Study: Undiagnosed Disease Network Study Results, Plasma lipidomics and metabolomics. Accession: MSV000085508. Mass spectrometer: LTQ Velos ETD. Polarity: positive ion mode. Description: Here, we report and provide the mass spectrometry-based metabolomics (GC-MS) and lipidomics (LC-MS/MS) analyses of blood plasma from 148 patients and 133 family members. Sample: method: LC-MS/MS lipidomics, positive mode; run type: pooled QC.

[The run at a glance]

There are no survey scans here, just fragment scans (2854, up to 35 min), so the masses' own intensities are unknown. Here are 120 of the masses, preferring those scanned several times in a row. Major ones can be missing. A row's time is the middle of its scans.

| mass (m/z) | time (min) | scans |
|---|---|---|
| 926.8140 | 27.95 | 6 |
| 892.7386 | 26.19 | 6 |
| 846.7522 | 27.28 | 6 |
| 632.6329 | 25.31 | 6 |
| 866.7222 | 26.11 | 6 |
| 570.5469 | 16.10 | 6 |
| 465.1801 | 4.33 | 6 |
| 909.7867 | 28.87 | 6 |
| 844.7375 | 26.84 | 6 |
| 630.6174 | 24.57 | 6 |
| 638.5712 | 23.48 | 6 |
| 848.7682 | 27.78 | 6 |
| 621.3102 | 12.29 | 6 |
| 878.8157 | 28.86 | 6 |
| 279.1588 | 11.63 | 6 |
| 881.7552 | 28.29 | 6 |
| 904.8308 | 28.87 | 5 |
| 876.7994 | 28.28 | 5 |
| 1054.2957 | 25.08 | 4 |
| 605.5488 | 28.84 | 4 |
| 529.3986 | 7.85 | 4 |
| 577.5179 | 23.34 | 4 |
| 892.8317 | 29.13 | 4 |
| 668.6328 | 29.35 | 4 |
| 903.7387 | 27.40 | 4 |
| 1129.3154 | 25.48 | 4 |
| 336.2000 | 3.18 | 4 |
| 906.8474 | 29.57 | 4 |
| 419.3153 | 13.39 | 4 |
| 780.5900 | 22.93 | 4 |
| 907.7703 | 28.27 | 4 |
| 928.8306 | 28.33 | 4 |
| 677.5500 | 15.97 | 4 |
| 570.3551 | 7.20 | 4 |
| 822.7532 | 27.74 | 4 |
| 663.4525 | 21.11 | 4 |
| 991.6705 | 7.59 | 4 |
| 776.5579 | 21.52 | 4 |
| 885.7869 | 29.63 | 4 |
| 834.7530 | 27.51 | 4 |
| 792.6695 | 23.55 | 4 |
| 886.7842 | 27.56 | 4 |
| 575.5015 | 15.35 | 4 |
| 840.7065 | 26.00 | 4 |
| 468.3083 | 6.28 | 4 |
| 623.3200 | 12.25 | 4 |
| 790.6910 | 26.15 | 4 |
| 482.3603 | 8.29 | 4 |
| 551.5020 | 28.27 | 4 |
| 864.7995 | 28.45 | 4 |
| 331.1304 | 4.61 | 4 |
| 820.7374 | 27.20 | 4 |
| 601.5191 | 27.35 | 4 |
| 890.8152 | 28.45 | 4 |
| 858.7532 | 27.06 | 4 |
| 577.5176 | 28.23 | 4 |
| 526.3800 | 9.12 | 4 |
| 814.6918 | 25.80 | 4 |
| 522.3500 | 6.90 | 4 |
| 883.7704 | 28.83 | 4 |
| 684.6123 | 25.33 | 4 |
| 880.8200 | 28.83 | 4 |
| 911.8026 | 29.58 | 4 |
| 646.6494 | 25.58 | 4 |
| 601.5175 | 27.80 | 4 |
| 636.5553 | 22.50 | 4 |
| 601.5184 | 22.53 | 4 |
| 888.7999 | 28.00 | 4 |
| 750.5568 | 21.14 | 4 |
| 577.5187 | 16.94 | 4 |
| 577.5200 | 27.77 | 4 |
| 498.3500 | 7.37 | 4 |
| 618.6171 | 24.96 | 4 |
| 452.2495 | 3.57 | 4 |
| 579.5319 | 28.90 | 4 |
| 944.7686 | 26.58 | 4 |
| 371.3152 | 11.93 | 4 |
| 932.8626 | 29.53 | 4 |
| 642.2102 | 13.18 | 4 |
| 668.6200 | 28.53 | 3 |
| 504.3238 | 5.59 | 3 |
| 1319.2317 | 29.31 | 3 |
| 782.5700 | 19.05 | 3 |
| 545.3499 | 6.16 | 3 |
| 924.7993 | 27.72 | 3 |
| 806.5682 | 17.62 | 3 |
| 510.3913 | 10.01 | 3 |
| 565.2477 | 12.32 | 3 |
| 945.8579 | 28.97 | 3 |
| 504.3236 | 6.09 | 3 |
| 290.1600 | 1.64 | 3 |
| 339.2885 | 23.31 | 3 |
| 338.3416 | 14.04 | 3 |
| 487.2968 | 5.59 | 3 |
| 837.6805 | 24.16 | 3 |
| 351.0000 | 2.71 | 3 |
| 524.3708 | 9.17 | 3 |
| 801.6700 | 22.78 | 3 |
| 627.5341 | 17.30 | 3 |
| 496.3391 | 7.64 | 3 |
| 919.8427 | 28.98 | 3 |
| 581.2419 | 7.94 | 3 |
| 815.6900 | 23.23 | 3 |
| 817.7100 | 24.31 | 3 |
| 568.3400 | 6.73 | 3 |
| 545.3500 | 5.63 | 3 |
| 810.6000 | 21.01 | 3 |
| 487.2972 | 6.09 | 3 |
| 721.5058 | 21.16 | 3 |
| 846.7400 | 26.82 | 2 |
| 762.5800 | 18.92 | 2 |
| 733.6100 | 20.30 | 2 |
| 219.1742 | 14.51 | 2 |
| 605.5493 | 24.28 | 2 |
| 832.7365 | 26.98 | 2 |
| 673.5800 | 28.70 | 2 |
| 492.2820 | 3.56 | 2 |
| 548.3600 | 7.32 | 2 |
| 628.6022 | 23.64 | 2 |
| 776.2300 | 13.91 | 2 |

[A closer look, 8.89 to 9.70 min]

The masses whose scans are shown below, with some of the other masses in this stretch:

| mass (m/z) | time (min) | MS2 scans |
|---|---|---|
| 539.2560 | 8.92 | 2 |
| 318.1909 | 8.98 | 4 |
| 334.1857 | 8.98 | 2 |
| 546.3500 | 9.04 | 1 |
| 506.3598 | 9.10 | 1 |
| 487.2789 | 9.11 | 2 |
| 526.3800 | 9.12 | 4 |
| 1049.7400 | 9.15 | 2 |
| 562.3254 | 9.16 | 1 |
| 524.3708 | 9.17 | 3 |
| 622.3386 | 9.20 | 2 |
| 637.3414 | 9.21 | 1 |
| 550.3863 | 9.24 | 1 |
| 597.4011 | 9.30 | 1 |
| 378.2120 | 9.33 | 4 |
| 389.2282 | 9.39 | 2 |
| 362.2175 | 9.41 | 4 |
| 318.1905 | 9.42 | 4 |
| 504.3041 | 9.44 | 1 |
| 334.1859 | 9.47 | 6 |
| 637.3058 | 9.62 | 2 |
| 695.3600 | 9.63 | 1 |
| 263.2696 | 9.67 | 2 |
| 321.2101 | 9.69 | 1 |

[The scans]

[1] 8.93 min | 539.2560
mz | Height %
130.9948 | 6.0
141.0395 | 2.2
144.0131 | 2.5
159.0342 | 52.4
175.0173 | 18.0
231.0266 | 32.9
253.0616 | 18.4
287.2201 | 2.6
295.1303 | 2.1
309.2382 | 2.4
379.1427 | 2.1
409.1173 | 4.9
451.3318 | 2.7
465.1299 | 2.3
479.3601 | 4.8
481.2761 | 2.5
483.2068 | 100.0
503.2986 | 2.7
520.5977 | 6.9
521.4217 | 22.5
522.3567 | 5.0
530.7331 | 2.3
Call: Tentative formulas, best first: C30H39N2O5S+, score 0.09.

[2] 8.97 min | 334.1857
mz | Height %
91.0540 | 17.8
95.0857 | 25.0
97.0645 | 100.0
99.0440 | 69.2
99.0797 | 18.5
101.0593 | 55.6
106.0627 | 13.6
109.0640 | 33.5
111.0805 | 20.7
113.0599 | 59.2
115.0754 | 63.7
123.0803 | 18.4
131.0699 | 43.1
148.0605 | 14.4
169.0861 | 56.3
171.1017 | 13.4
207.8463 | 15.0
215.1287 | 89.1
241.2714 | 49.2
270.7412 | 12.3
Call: Ion formula probably C15H28NO7+. This spectrum alone may not be enough to confirm it. Estimated probability 0.80.
Fragment ions: m/z 215.1287 C11H19O4+ | m/z 171.1017 C9H15O3+ | m/z 169.0861 C9H13O3+ | m/z 131.0699 C6H11O3+ | m/z 123.0803 C8H11O+ | m/z 115.0754 C6H11O2+ | m/z 113.0599 C6H9O2+ | m/z 111.0805 C7H11O+ | m/z 109.0640 C7H9O+ | m/z 101.0593 C5H9O2+ | m/z 99.0797 C6H11O+ | m/z 99.0440 C5H7O2+ | m/z 97.0645 C6H9O+ | m/z 95.0857 C7H11+ | m/z 91.0540 C7H7+

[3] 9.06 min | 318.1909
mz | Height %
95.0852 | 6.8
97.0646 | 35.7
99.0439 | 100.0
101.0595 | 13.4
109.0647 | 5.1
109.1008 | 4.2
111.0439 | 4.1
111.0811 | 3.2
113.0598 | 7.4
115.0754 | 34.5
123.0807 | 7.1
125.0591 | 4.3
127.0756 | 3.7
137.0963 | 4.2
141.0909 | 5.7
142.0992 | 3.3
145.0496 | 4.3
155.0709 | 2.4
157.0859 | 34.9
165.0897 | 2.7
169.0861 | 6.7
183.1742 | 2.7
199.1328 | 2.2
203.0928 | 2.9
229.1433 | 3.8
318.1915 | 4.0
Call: C15H28NO6+; most likely C15H24O6 as [M+NH4]+. No structure assigned. Estimated probability 0.87.
Structure candidates for C15H24O6 [M+NH4]+, most likely first: 0.11 CC=COC1C(C2COC(C)(C)O2)OC2OC(C)(C)OC21 | 0.89 other
Fragment ions: m/z 318.1915 precursor | m/z 169.0861 C9H13O3+ | m/z 157.0859 C8H13O3+ | m/z 145.0496 C6H9O4+ | m/z 141.0909 C8H13O2+ | m/z 137.0963 C9H13O+ | m/z 125.0591 C7H9O2+ | m/z 123.0807 C8H11O+ | m/z 115.0754 C6H11O2+ | m/z 113.0598 C6H9O2+ | m/z 111.0439 C6H7O2+ | m/z 109.1008 C8H13+ | m/z 109.0647 C7H9O+ | m/z 101.0595 C5H9O2+ | m/z 99.0439 C5H7O2+ | m/z 97.0646 C6H9O+ | m/z 95.0852 C7H11+

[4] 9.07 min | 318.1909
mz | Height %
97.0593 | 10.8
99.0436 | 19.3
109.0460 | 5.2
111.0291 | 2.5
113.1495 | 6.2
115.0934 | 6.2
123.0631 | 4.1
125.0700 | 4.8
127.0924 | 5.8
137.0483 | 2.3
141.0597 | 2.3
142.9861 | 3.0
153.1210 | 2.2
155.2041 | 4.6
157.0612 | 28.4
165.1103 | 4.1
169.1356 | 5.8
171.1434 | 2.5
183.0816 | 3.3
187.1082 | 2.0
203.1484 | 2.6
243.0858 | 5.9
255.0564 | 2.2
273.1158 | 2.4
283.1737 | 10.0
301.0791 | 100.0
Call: Ion formula C15H28NO6+; adduct and structure open. A better scan would help confirm this. Much of the strong signal is not assigned to this ion.

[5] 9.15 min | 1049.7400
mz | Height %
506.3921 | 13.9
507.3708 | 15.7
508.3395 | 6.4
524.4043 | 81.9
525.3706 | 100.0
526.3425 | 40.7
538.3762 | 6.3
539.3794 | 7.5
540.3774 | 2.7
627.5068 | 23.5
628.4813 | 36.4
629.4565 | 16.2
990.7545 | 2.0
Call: Ion formula probably C52H109N2O14P2+. What was isolated is the M+2 isotope of that ion.

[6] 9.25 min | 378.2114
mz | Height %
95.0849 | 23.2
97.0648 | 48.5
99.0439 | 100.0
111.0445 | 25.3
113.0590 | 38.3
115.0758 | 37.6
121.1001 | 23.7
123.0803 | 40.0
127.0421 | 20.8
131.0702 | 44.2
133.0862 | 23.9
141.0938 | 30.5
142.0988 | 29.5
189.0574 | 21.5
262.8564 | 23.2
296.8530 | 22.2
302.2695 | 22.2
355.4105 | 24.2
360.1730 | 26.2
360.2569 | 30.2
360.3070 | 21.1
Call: Ion formula probably C17H32NO8+. This spectrum alone may not be enough to confirm it. Estimated probability 0.63.
Fragment ions: m/z 133.0862 C6H13O3+ | m/z 131.0702 C6H11O3+ | m/z 123.0803 C8H11O+ | m/z 115.0758 C6H11O2+ | m/z 113.0590 C6H9O2+ | m/z 111.0445 C6H7O2+ | m/z 99.0439 C5H7O2+ | m/z 97.0648 C6H9O+ | m/z 95.0849 C7H11+

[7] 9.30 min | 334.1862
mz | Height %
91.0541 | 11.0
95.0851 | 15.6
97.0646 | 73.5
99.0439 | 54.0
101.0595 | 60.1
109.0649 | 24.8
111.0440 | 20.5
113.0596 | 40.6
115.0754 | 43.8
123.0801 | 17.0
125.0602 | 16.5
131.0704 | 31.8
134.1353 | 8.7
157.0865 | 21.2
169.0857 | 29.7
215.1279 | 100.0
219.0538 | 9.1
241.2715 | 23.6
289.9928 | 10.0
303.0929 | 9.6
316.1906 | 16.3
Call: Ion formula probably C15H28NO7+. This spectrum alone may not be enough to confirm it. Estimated probability 0.77.
Fragment ions: m/z 215.1279 C11H19O4+ | m/z 169.0857 C9H13O3+ | m/z 157.0865 C8H13O3+ | m/z 131.0704 C6H11O3+ | m/z 125.0602 C7H9O2+ | m/z 123.0801 C8H11O+ | m/z 115.0754 C6H11O2+ | m/z 113.0596 C6H9O2+ | m/z 111.0440 C6H7O2+ | m/z 109.0649 C7H9O+ | m/z 101.0595 C5H9O2+ | m/z 99.0439 C5H7O2+ | m/z 97.0646 C6H9O+ | m/z 95.0851 C7H11+ | m/z 91.0541 C7H7+

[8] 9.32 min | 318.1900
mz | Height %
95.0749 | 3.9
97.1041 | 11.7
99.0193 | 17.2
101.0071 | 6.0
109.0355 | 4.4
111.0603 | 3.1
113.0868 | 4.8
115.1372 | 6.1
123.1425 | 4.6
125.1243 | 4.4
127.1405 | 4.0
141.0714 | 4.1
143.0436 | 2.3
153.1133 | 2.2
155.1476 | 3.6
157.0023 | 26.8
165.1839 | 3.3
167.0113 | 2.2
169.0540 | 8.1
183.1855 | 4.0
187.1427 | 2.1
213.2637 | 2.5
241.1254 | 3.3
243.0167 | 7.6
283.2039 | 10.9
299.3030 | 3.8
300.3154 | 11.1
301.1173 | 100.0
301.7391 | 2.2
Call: Ion formula C15H28NO6+; adduct and structure open. A better scan would help confirm this. Much of the strong signal is not assigned to this ion.

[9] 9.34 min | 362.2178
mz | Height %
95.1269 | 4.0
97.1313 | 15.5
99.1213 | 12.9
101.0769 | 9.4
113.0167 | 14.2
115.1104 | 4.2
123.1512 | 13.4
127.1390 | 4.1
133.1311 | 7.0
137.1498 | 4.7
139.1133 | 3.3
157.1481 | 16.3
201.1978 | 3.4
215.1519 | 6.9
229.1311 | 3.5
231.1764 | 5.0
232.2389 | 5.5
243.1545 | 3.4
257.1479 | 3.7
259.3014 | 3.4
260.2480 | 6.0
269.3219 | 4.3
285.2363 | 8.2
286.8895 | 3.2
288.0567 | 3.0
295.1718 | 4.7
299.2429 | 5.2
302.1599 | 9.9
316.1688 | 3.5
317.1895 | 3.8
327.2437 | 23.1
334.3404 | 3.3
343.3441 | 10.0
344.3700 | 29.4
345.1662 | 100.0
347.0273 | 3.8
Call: Ion formula C17H32NO7+; adduct and structure open. A better scan would help confirm this. Much of the strong signal is not assigned to this ion.

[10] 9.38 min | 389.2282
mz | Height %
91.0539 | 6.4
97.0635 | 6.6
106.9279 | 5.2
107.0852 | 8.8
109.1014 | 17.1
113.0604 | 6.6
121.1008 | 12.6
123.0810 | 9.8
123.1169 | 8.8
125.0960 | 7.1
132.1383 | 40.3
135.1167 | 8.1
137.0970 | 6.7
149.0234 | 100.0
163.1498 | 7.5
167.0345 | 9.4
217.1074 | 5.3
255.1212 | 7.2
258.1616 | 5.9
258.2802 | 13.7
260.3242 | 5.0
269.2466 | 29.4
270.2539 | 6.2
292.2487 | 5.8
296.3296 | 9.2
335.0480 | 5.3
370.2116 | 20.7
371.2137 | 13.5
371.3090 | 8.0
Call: Fragments with one fitting formula: 135.1167 C10H15+, 132.1383 C7H18NO+, 125.0960 C8H13O+, 123.1169 C9H15+, 123.0810 C8H11O+, 121.1008 C9H13+, 109.1014 C8H13+, 107.0852 C8H11+, 91.0539 C7H7+.

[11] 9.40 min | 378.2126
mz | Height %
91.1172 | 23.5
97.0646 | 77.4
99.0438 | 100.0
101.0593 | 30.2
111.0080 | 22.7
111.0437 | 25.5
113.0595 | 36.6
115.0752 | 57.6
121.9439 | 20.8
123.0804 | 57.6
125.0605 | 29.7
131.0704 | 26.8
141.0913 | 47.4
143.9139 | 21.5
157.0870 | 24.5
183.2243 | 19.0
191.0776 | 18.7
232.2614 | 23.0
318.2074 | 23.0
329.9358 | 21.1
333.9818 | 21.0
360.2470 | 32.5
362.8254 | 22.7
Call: Tentative formulas, best first: C17H32NO8+, score 0.33. Fragments with one fitting formula: 141.0913 C8H13O2+, 131.0704 C6H11O3+, 123.0804 C8H11O+, 115.0752 C6H11O2+, 113.0595 C6H9O2+, 111.0437 C6H7O2+, 111.0080 C5H3O3+, 99.0438 C5H7O2+, 97.0646 C6H9O+.

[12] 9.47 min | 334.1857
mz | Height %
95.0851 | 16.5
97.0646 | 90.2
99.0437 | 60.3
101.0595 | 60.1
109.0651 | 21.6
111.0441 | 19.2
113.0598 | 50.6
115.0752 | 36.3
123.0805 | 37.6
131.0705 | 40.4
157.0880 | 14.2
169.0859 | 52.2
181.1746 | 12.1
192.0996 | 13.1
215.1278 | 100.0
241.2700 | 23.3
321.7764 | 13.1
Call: Ion formula probably C15H28NO7+. This spectrum alone may not be enough to confirm it. Estimated probability 0.80.
Fragment ions: m/z 215.1278 C11H19O4+ | m/z 169.0859 C9H13O3+ | m/z 157.0880 C11H11N+• | m/z 131.0705 C6H11O3+ | m/z 123.0805 C8H11O+ | m/z 115.0752 C6H11O2+ | m/z 113.0598 C6H9O2+ | m/z 111.0441 C6H7O2+ | m/z 109.0651 C7H9O+ | m/z 101.0595 C5H9O2+ | m/z 99.0437 C5H7O2+ | m/z 97.0646 C6H9O+ | m/z 95.0851 C7H11+

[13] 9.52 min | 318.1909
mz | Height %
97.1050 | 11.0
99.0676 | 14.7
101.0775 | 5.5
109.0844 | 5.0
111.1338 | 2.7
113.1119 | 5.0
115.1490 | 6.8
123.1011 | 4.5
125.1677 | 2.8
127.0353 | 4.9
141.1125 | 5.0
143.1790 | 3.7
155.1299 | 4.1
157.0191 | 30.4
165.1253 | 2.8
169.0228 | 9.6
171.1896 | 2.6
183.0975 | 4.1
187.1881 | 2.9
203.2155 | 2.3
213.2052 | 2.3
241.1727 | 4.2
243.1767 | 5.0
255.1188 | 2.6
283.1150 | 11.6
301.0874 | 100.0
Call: Ion formula C15H28NO6+; adduct and structure open. A better scan would help confirm this. Much of the strong signal is not assigned to this ion.

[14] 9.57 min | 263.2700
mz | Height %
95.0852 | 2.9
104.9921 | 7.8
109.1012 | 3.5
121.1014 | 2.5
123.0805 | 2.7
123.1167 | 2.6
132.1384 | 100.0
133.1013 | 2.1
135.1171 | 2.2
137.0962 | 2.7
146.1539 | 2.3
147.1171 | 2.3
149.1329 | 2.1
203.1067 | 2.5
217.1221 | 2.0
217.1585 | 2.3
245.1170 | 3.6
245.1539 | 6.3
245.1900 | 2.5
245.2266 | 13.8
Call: Ion formula probably C14H35N2O2+. Estimated probability 0.74.
Fragment ions: m/z 132.1384 C7H18NO+

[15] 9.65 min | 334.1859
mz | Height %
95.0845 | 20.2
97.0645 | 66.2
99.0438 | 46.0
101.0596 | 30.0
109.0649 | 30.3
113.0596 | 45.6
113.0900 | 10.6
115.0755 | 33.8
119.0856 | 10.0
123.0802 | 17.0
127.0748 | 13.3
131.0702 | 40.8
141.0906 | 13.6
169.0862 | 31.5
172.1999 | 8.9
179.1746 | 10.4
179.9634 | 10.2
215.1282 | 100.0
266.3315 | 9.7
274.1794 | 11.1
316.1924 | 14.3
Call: Ion formula probably C15H28NO7+. This spectrum alone may not be enough to confirm it. Estimated probability 0.77.
Fragment ions: m/z 215.1282 C11H19O4+ | m/z 169.0862 C9H13O3+ | m/z 141.0906 C8H13O2+ | m/z 131.0702 C6H11O3+ | m/z 127.0748 C7H11O2+ | m/z 123.0802 C8H11O+ | m/z 119.0856 C9H11+ | m/z 115.0755 C6H11O2+ | m/z 113.0596 C6H9O2+ | m/z 109.0649 C7H9O+ | m/z 101.0596 C5H9O2+ | m/z 99.0438 C5H7O2+ | m/z 97.0645 C6H9O+ | m/z 95.0845 C7H11+

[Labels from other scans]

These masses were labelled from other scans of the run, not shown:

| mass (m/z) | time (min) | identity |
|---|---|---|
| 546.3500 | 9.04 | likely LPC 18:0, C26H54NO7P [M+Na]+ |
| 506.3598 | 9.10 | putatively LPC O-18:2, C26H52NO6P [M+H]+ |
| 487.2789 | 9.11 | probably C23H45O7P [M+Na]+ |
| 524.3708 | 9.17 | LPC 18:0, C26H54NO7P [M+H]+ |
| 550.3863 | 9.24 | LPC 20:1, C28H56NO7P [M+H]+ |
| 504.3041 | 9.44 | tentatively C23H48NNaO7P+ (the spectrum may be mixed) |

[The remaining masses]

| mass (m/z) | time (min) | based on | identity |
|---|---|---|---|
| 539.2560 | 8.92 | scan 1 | not assigned |
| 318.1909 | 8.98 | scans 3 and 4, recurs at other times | probably C15H24O6 [M+NH4]+ (perhaps background, or a peak's tail) |
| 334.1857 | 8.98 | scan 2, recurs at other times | tentatively C15H28NO7+ (perhaps background, or a peak's tail) |
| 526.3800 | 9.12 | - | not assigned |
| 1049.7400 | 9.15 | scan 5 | perhaps an isotope peak of C52H109N2O14P2+ |
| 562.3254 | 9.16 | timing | probably [M+K]+ of the molecule that gives 524.3708 (LPC 18:0) |
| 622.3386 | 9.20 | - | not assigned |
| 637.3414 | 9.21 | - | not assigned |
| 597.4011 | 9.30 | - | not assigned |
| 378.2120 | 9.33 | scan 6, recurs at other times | tentatively C17H32NO8+ (perhaps background, or a peak's tail) |
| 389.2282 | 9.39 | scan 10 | not assigned |
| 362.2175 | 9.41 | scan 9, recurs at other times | probably C17H32NO7+ (the spectrum may be mixed) (perhaps background, or a peak's tail) |
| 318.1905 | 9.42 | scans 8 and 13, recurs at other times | probably C15H28NO6+ (the spectrum may be mixed) (perhaps background, or a peak's tail) |
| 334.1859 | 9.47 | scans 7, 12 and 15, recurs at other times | tentatively C15H28NO7+ (perhaps background, or a peak's tail) |
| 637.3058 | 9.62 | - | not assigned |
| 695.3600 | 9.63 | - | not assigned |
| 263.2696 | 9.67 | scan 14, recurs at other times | tentatively C14H35N2O2+ (perhaps background, or a peak's tail) |
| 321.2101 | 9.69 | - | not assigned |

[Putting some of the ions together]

- At 9.17 min, 2 masses probably come from one molecule, LPC 18:0 (C26H54NO7P): 524.3708 [M+H]+ and 562.3254 [M+K]+.